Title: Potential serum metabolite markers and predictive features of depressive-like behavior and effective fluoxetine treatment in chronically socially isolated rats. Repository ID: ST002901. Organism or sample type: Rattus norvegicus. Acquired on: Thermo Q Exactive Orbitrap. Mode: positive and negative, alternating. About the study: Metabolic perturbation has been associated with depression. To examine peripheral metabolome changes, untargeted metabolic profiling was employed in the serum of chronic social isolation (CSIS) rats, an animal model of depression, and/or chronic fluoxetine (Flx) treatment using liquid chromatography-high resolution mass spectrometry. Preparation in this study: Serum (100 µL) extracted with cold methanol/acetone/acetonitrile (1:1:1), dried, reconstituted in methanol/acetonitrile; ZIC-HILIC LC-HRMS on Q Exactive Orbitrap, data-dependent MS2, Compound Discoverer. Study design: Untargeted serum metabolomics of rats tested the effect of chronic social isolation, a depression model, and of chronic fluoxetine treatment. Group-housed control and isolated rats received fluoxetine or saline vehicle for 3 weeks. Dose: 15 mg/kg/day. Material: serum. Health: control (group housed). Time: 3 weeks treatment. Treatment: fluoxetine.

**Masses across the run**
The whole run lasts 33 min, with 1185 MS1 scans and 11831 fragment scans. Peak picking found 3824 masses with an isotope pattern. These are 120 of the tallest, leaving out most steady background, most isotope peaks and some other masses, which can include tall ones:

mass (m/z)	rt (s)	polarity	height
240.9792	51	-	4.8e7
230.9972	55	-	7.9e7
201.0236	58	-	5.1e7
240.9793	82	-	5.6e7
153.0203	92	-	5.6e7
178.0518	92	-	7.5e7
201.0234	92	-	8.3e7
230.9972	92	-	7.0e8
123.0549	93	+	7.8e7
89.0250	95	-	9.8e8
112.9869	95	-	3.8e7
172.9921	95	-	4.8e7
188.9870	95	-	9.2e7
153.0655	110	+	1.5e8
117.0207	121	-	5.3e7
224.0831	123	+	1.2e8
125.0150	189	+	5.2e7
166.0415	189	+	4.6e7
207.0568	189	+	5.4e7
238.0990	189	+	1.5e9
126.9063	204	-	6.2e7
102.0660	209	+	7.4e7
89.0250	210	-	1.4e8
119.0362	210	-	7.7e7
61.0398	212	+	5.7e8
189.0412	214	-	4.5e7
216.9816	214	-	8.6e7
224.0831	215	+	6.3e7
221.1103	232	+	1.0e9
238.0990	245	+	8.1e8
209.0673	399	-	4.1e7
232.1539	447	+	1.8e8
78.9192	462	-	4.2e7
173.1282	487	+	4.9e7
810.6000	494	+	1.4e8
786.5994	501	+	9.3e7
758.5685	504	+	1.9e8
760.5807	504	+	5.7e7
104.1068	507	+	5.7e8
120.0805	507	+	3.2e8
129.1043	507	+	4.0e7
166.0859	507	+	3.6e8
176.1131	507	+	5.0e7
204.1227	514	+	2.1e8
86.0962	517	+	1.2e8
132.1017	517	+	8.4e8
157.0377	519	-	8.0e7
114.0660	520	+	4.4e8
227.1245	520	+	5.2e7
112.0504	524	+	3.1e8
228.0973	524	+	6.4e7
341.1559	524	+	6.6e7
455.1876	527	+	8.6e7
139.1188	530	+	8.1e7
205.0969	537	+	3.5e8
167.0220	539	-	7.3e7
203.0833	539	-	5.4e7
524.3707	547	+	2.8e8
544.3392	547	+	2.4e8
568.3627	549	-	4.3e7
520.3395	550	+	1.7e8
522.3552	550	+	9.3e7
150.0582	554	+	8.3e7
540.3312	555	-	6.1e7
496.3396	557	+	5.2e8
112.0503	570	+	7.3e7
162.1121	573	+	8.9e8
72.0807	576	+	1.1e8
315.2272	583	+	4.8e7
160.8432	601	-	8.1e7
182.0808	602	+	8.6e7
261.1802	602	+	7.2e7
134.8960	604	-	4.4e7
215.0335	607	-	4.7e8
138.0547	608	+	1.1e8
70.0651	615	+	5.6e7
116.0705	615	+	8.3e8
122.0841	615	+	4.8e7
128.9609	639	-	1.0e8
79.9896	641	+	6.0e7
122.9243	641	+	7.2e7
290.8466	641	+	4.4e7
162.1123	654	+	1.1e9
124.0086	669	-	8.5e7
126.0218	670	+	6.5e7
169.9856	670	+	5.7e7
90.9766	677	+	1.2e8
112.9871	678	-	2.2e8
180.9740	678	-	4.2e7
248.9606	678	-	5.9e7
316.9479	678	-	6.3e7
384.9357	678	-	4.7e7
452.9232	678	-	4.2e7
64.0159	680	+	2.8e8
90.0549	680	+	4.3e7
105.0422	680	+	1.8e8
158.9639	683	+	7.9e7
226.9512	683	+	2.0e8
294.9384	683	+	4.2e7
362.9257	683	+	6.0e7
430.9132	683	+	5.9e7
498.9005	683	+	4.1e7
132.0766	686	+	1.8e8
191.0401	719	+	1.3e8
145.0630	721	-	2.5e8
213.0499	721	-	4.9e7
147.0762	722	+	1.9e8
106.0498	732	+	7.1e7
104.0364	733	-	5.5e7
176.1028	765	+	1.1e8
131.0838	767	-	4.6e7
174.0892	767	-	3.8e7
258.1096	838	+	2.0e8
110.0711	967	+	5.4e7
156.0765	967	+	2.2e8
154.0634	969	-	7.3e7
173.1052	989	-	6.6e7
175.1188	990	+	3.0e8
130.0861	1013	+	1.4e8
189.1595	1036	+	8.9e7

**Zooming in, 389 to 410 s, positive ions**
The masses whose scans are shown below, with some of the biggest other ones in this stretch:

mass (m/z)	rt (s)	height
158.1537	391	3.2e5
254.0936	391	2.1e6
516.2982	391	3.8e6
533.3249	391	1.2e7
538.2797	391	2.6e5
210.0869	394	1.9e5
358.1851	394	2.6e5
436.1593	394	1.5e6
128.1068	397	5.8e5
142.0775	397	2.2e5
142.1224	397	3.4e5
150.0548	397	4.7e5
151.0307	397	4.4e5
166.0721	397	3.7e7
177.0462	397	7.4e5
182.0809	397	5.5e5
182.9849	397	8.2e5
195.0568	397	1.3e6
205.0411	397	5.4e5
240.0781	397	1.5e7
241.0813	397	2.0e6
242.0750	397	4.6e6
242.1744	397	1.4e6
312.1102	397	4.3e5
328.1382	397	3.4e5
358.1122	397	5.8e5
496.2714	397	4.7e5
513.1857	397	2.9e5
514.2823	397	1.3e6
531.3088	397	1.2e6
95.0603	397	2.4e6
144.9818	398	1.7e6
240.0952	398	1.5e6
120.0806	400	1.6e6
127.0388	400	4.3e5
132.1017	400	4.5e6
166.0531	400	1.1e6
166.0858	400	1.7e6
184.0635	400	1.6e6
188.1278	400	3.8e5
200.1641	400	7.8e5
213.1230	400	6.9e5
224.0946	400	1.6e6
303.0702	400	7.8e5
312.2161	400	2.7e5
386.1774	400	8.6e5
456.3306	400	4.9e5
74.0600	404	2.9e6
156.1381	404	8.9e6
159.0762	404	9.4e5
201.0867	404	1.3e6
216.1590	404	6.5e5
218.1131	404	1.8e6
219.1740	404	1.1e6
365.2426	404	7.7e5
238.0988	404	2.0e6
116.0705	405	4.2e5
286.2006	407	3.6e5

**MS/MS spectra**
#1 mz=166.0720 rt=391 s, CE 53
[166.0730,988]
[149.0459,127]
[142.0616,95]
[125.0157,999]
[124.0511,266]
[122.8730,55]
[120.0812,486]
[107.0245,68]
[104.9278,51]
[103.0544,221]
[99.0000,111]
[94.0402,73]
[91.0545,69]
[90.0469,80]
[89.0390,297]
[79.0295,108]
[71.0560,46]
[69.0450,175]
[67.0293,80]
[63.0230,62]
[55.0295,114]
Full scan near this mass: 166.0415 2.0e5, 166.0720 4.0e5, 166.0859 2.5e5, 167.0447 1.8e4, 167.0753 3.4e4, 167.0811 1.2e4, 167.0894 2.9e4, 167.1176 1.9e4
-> Ion C6H8N5O+, likely [M+H]+ of C6H7N5O; structure open. Some main peaks are unassigned, so the spectrum may be mixed. The spectrum may be mixed.

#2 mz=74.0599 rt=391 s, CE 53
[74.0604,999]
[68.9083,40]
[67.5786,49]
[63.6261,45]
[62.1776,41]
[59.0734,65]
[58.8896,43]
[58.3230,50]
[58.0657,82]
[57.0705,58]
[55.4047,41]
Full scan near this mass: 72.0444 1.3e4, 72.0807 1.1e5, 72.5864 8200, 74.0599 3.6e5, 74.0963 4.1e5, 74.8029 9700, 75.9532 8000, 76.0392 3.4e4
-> Ion formula C3H8NO+; adduct and structure open. The spectrum may be mixed.

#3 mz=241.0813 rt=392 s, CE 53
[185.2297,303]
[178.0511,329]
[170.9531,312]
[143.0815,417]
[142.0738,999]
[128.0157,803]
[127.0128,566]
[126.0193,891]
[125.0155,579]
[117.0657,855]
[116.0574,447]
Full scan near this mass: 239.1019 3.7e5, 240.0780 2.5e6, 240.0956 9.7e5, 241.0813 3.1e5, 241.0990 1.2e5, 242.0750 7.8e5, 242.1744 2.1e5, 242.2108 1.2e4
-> Ion formula C12H15ClNO2+; adduct and structure open. The selected precursor is its M+1 isotope peak.

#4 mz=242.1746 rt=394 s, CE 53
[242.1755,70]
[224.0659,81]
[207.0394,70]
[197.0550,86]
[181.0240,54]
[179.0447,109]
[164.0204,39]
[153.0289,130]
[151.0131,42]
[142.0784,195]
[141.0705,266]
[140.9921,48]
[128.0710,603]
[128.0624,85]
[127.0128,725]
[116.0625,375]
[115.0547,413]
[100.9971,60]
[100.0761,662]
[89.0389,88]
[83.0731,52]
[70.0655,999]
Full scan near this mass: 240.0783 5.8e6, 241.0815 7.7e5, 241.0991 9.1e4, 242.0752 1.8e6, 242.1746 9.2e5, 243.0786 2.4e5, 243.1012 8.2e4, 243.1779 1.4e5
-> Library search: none. Formula: undetermined. The spectrum may be mixed.

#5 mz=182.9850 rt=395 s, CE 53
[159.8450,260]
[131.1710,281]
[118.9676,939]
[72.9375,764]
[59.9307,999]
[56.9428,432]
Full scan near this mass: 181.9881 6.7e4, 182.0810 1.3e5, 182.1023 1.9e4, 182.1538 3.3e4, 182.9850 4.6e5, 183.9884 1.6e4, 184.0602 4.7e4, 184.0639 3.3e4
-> Reads as inorganic or metal-containing ion.

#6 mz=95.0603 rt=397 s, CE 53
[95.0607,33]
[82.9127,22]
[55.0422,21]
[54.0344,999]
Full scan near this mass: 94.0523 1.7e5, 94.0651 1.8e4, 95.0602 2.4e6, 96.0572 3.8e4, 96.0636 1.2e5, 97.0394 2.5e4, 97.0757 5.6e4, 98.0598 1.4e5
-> Ion formula C5H7N2+; adduct and structure open.
Peak assignments: 54.0344: C3H4N+ (C2H3N lost) | 95.0607: C5H7N2+ precursor

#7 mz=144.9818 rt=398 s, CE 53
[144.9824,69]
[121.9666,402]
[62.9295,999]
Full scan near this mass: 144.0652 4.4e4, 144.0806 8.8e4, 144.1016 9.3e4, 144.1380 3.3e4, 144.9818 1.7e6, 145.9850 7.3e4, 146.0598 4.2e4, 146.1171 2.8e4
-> Reads as inorganic or metal-containing ion.

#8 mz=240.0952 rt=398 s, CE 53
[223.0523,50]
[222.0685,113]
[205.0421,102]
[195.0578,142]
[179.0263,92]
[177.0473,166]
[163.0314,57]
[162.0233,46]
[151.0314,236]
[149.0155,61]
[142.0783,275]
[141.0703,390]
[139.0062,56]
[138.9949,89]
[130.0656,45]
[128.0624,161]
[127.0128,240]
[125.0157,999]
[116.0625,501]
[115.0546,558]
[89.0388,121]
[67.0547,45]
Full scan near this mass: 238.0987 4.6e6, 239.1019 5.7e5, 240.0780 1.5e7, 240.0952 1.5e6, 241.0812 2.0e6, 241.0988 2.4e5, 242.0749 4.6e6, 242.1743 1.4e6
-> [M+H]+ of C13H16ClNO; best candidate, uncertain: Ketamine, CNC1(c2ccccc2Cl)CCCCC1=O. The selected precursor is its M+2 isotope peak. The spectrum may be mixed.

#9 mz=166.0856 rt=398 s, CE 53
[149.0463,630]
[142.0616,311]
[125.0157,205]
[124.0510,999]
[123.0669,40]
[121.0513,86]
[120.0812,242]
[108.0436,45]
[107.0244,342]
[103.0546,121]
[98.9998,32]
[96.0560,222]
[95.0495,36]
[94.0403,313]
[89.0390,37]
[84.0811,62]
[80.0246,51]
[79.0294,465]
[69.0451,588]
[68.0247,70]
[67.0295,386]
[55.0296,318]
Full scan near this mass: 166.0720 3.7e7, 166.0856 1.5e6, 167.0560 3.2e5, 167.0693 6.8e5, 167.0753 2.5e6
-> Best ion formula, uncertain: C9H12NO2+. The spectrum may be mixed.

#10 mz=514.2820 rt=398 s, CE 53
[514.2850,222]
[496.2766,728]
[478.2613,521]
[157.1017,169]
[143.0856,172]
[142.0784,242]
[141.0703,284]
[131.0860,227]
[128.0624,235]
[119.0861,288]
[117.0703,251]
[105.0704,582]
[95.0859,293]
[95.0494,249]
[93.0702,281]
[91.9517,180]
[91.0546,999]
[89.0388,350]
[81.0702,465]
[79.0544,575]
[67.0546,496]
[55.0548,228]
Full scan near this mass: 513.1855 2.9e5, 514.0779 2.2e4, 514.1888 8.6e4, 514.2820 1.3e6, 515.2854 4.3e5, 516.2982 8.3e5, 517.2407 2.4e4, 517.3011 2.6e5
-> Best ion formula, uncertain: C26H44NO7S+. The call may need more than this one scan.
Peak assignments: 55.0548: C4H7+ | 67.0546: C5H7+ | 79.0544: C6H7+ | 81.0702: C6H9+ | 89.0388: C7H5+ | 91.0546: C7H7+ | 93.0702: C7H9+ | 95.0494: C6H7O+ | 95.0859: C7H11+ | 105.0704: C8H9+ | 117.0703: C9H9+ | 119.0861: C9H11+ | 128.0624: C10H8+• | 131.0860: C10H11+ | 141.0703: C11H9+ | 142.0784: C11H10+• | 143.0856: C11H11+ | 157.1017: C12H13+ | 514.2850: C26H44NO7S+ precursor

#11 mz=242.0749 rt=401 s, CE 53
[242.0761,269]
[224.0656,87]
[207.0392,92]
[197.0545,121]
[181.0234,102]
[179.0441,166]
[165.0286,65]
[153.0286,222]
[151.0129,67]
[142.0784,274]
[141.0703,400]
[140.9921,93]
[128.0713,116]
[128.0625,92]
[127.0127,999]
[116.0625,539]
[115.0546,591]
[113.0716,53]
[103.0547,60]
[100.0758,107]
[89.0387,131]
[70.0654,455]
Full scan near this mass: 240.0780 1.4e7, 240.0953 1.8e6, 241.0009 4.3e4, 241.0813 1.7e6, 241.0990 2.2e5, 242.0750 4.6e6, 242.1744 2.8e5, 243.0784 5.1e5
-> Ion C12H15ClNO2+, likely [M+H]+ of C12H14ClNO2; structure open. The selected precursor is its M+2 isotope peak.

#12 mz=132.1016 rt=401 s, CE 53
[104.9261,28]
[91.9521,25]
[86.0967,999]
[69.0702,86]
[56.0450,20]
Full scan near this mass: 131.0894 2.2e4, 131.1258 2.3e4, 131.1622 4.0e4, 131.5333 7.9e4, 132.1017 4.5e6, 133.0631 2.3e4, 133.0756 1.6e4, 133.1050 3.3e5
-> Ion C6H14NO2+, likely [M+H]+ of C6H13NO2; structure open.
Peak assignments: 69.0702: C5H9+ (CH5NO2 lost) | 86.0967: C5H12N+ (CH2O2 lost)
Candidates for C6H13NO2 [M+H]+, with the chance of each: Leucine, CC(C)CC(N)C(=O)O 34% | Norleucine, CCCCC(N)C(=O)O 5% | Isoleucine, CCC(C)C(N)C(=O)O 4% | other 57%

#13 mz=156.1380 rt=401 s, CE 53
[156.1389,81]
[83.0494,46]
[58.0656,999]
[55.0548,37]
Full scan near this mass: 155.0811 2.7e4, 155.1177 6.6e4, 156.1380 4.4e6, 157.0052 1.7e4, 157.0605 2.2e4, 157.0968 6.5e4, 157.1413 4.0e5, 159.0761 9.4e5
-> Likely Triacetonamine, CC1(C)CC(=O)CC(C)(C)N1 (C9H17NO, [M+H]+).
Peak assignments: 58.0656: C3H8N+ (C6H10O lost) | 83.0494: C5H7O+ (C4H11N lost) | 156.1389: C9H18NO+ precursor
Candidates for C9H17NO [M+H]+, with the chance of each: Triacetonamine, CC1(C)CC(=O)CC(C)(C)N1 86% | other 14%

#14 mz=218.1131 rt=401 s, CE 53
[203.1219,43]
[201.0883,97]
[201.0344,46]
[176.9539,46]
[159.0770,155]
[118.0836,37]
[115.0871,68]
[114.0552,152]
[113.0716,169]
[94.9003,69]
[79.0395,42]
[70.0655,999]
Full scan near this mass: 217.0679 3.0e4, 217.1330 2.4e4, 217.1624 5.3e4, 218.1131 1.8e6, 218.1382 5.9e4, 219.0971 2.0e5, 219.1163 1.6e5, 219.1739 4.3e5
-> [M+H]+ of C8H15N3O4. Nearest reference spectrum Acetylcitrulline, CC(O)=NC(CCCNC(=N)O)C(=O)O; the fit is partial, so an isomer is as likely.
Peak assignments: 70.0655: C4H8N+ | 113.0716: C5H9N2O+ | 114.0552: C5H8NO2+ | 115.0871: C5H11N2O+ | 159.0770: C6H11N2O3+ (C2H5NO lost) | 201.0883: C8H13N2O4+ (NH3 lost)

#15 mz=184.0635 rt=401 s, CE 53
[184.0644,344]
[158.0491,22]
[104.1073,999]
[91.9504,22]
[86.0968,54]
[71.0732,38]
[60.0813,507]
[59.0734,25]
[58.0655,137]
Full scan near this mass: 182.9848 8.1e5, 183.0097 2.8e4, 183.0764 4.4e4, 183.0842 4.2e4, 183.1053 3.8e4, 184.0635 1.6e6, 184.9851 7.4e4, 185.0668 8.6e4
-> Ion formula C5H14NO4S+; adduct and structure open. Class: Organic sulfuric acids and derivatives.
Peak assignments: 58.0655: C3H8N+ | 60.0813: C3H10N+ | 86.0968: C5H12N+ (H2O4S lost) | 104.1073: C5H14NO+ (SO3 lost) | 184.0644: C5H14NO4S+ precursor

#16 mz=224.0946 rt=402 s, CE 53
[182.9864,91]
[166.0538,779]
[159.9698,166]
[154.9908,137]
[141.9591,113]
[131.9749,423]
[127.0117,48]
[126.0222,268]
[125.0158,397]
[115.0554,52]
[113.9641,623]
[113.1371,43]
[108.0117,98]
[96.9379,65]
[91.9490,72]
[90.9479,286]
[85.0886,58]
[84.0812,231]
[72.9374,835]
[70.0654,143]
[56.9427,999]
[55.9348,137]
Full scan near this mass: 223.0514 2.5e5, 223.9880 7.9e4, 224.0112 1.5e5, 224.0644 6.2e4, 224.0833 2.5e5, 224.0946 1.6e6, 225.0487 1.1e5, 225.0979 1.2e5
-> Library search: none. Formula: undetermined.

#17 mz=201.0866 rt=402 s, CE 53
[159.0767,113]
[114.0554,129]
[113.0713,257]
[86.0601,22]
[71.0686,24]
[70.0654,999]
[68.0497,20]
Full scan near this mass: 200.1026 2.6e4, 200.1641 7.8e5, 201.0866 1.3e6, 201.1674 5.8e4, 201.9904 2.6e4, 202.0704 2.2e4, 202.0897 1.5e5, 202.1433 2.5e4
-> Appears at about the same time as scan 14, and together they fit one molecule, C8H15N3O4, as [M+H]+ there and [M+H-NH3]+ here. So this ion is probably C8H13N2O4+.
Peak assignments: 70.0654: C4H8N+ | 113.0713: C5H9N2O+ (C3H4O3 lost) | 114.0554: C5H8NO2+ (C3H5NO2 lost) | 159.0767: C6H11N2O3+ (C2H2O lost)

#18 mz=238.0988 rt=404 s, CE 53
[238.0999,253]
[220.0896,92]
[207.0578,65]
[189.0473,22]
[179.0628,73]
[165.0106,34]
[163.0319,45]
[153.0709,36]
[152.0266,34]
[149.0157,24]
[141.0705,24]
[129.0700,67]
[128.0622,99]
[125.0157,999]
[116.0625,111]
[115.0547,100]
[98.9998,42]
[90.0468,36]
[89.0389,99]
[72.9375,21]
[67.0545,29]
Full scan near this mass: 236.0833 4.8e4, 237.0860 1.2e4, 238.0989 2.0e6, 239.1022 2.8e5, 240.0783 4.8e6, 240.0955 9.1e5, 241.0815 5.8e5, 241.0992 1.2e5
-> Putatively Ketamine (C13H16ClNO, [M+H]+): c1ccc(C2(NC)CCCCC2=O)c(Cl)c1 Stereochemistry is not determined.
Peak assignments: 67.0545: C5H7+ | 89.0389: C7H5+ | 98.9998: C5H4Cl+ | 115.0547: C9H7+ | 116.0625: C9H8+• | 125.0157: C7H6Cl+ chlorobenzyl | 129.0700: C10H9+ | 141.0705: C11H9+ | 149.0157: C9H6Cl+ (C4H11NO lost) | 152.0266: C8H7ClN+ (C5H10O lost) | 163.0319: C10H8Cl+ (C3H9NO lost) | 165.0106: C9H6ClO+ (C4H11N lost) | 238.0999: C13H17ClNO+ precursor

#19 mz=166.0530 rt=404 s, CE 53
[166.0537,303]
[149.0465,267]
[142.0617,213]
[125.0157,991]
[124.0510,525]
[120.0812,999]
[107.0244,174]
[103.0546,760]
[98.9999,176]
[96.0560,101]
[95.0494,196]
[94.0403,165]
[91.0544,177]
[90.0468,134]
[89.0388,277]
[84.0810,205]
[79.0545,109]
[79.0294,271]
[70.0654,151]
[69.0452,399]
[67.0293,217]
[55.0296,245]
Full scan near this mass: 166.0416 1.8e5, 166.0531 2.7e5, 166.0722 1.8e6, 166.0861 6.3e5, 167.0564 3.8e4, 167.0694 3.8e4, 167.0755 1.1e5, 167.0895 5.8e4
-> Ion formula C5H12NO3S+; adduct and structure open. This ion alone may not settle the call. Some main peaks are unassigned, so the spectrum may be mixed. The spectrum may be mixed.

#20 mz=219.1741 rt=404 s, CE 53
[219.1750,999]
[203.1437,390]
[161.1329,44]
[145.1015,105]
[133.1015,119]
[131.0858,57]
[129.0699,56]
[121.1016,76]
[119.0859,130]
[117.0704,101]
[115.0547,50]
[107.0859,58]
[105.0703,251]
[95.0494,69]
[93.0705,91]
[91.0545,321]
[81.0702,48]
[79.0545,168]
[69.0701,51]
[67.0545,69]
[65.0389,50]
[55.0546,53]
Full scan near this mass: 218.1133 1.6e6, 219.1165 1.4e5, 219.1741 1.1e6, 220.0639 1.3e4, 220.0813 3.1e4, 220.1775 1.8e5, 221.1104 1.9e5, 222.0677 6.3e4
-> Ion formula C15H23O+; adduct and structure open.
Peak assignments: 55.0546: C4H7+ | 65.0389: C5H5+ | 67.0545: C5H7+ | 69.0701: C5H9+ | 79.0545: C6H7+ | 81.0702: C6H9+ | 91.0545: C7H7+ | 93.0705: C7H9+ | 95.0494: C6H7O+ | 105.0703: C8H9+ | 107.0859: C8H11+ | 115.0547: C9H7+ | 117.0704: C9H9+ | 119.0859: C9H11+ | 121.1016: C9H13+ (C6H10O lost) | 131.0858: C10H11+ (C5H12O lost) | 133.1015: C10H13+ (C5H10O lost) | 145.1015: C11H13+ (C4H10O lost) | 161.1329: C12H17+ (C3H6O lost) | 203.1437: C14H19O+ (CH4 lost) | 219.1750: C15H23O+ precursor

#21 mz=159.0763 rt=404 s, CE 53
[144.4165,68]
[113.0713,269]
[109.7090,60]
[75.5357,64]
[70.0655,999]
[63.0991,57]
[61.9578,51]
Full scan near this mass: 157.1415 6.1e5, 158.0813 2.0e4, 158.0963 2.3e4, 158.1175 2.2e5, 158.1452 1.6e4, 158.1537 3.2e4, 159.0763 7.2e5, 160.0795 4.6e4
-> Appears at about the same time as scan 14, whose fragments include this mass, so it may be a piece formed before the scan. From this scan alone: Ion formula C6H11N2O3+; adduct and structure open. Class: Carboxylic acids and derivatives. May be an in-source fragment.
Peak assignments: 70.0655: C4H8N+ (C2H3NO3 lost) | 113.0713: C5H9N2O+ (CH2O2 lost)

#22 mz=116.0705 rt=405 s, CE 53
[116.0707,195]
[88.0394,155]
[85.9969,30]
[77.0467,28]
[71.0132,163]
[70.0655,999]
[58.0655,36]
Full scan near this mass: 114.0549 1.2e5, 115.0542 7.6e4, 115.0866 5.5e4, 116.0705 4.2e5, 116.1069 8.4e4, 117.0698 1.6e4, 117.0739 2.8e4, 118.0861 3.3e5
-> Ion C5H10NO2+, likely [M+H]+ of C5H9NO2; structure open.
Peak assignments: 70.0655: C4H8N+ (CH2O2 lost) | 71.0132: C3H3O2+ (C2H7N lost) | 88.0394: C3H6NO2+ (C2H4 lost) | 116.0707: C5H10NO2+ precursor
Candidates for C5H9NO2 [M+H]+, with the chance of each: Proline, O=C(O)C1CCCN1 41% | other 59%

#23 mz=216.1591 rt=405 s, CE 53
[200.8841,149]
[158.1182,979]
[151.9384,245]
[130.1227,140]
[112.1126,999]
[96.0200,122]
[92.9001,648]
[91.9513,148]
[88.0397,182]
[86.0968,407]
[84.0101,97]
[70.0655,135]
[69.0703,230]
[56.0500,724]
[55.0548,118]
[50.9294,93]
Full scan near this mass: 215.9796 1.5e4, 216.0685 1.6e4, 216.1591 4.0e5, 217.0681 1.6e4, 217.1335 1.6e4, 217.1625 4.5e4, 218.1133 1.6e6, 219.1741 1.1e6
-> Ion C11H22NO3+, likely [M+H]+ of C11H21NO3; structure open.
Peak assignments: 55.0548: C4H7+ | 56.0500: C3H6N+ | 69.0703: C5H9+ | 70.0655: C4H8N+ | 86.0968: C5H12N+ | 88.0397: C3H6NO2+ | 96.0200: C5H4O2+• | 112.1126: C7H14N+ | 130.1227: C7H16NO+ (C4H6O2 lost) | 158.1182: C8H16NO2+ (C3H6O lost)

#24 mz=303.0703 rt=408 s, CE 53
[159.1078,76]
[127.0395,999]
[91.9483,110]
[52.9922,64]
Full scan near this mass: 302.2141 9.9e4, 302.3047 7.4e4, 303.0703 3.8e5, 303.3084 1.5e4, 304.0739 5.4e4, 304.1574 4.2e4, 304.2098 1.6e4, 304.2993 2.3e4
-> Best ion formula, uncertain: C12H15O9+.
Peak assignments: 127.0395: C6H7O3+
Candidates for C12H14O9 [M+H]+, with the chance of each: O=C(O)C1OC(Oc2cc(O)cc(O)c2)C(O)C(O)C1O 35% | other 65%

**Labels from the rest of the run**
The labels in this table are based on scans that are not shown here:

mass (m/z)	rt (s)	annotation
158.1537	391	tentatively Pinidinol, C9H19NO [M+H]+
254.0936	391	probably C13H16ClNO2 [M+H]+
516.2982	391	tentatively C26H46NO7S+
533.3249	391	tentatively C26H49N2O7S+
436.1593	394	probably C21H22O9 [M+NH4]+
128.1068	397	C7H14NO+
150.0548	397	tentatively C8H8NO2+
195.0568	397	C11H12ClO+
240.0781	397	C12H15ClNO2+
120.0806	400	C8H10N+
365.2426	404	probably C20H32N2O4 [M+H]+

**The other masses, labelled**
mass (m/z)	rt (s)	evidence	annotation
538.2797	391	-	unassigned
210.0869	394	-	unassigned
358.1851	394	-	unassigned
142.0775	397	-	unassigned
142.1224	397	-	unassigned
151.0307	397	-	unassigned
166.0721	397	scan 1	probably C6H7N5O [M+H]+ (the spectrum may be mixed)
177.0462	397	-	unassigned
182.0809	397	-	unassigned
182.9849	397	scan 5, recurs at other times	probably an inorganic or metal-containing ion (perhaps background, or a peak's tail)
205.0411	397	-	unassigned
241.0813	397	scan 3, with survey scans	probably an isotope peak of 240.0781
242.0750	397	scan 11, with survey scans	probably an isotope peak of 240.0781
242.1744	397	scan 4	unassigned
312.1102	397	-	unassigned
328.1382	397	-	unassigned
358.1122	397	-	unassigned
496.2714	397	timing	probably [M+H-H2O]+ of the molecule that gives 514.2823 (tentatively C26H43NO7S)
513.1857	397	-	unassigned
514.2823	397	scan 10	tentatively C26H44NO7S+, which with 531.3088 and 496.2714 fits [M+H]+ of C26H43NO7S
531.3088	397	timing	probably [M+NH4]+ of the molecule that gives 514.2823 (tentatively C26H43NO7S)
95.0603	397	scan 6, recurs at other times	C5H7N2+ (perhaps background, or a peak's tail)
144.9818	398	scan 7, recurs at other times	probably an inorganic or metal-containing ion (perhaps background, or a peak's tail)
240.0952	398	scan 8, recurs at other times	perhaps an isotope peak of C13H17ClNO+ (perhaps background, or a peak's tail)
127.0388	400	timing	probably an in-source fragment of the molecule that gives 303.0702 (tentatively C12H15O9+)
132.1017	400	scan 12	probably C6H13NO2 [M+H]+
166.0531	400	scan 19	probably C5H12NO3S+ (the spectrum may be mixed)
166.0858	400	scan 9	tentatively C9H12NO2+ (the spectrum may be mixed)
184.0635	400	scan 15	C5H14NO4S+
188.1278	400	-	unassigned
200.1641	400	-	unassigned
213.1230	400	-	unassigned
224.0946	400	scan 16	unassigned
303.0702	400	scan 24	tentatively C12H15O9+
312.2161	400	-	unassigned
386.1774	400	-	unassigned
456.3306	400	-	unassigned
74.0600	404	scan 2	probably C3H8NO+ (the spectrum may be mixed)
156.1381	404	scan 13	likely Triacetonamine, C9H17NO [M+H]+, usually a lab contaminant
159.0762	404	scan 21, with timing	C6H11N2O3+, probably an in-source fragment of the molecule that gives 218.1131 (tentatively Acetylcitrulline or an isomer)
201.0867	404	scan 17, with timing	probably [M+H-NH3]+ of the molecule that gives 218.1131 (tentatively Acetylcitrulline or an isomer)
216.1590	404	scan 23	probably C11H21NO3 [M+H]+
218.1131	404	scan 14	tentatively Acetylcitrulline or an isomer, C8H15N3O4 [M+H]+
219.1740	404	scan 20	C15H23O+
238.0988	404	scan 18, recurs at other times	putatively Ketamine, C13H16ClNO [M+H]+ (perhaps background, or a peak's tail)
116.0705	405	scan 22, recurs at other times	probably C5H9NO2 [M+H]+ (perhaps background, or a peak's tail)
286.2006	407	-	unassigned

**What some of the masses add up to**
- At 397 s, 3 masses probably come from one molecule, C26H43NO7S: 514.2823 [M+H]+, 531.3088 [M+NH4]+ and 496.2714 [M+H-H2O]+.
- At 404 s, 3 masses probably come from one molecule, tentatively Acetylcitrulline or an isomer (C8H15N3O4): 218.1131 [M+H]+, 201.0867 [M+H-NH3]+ and 159.0762 fragment.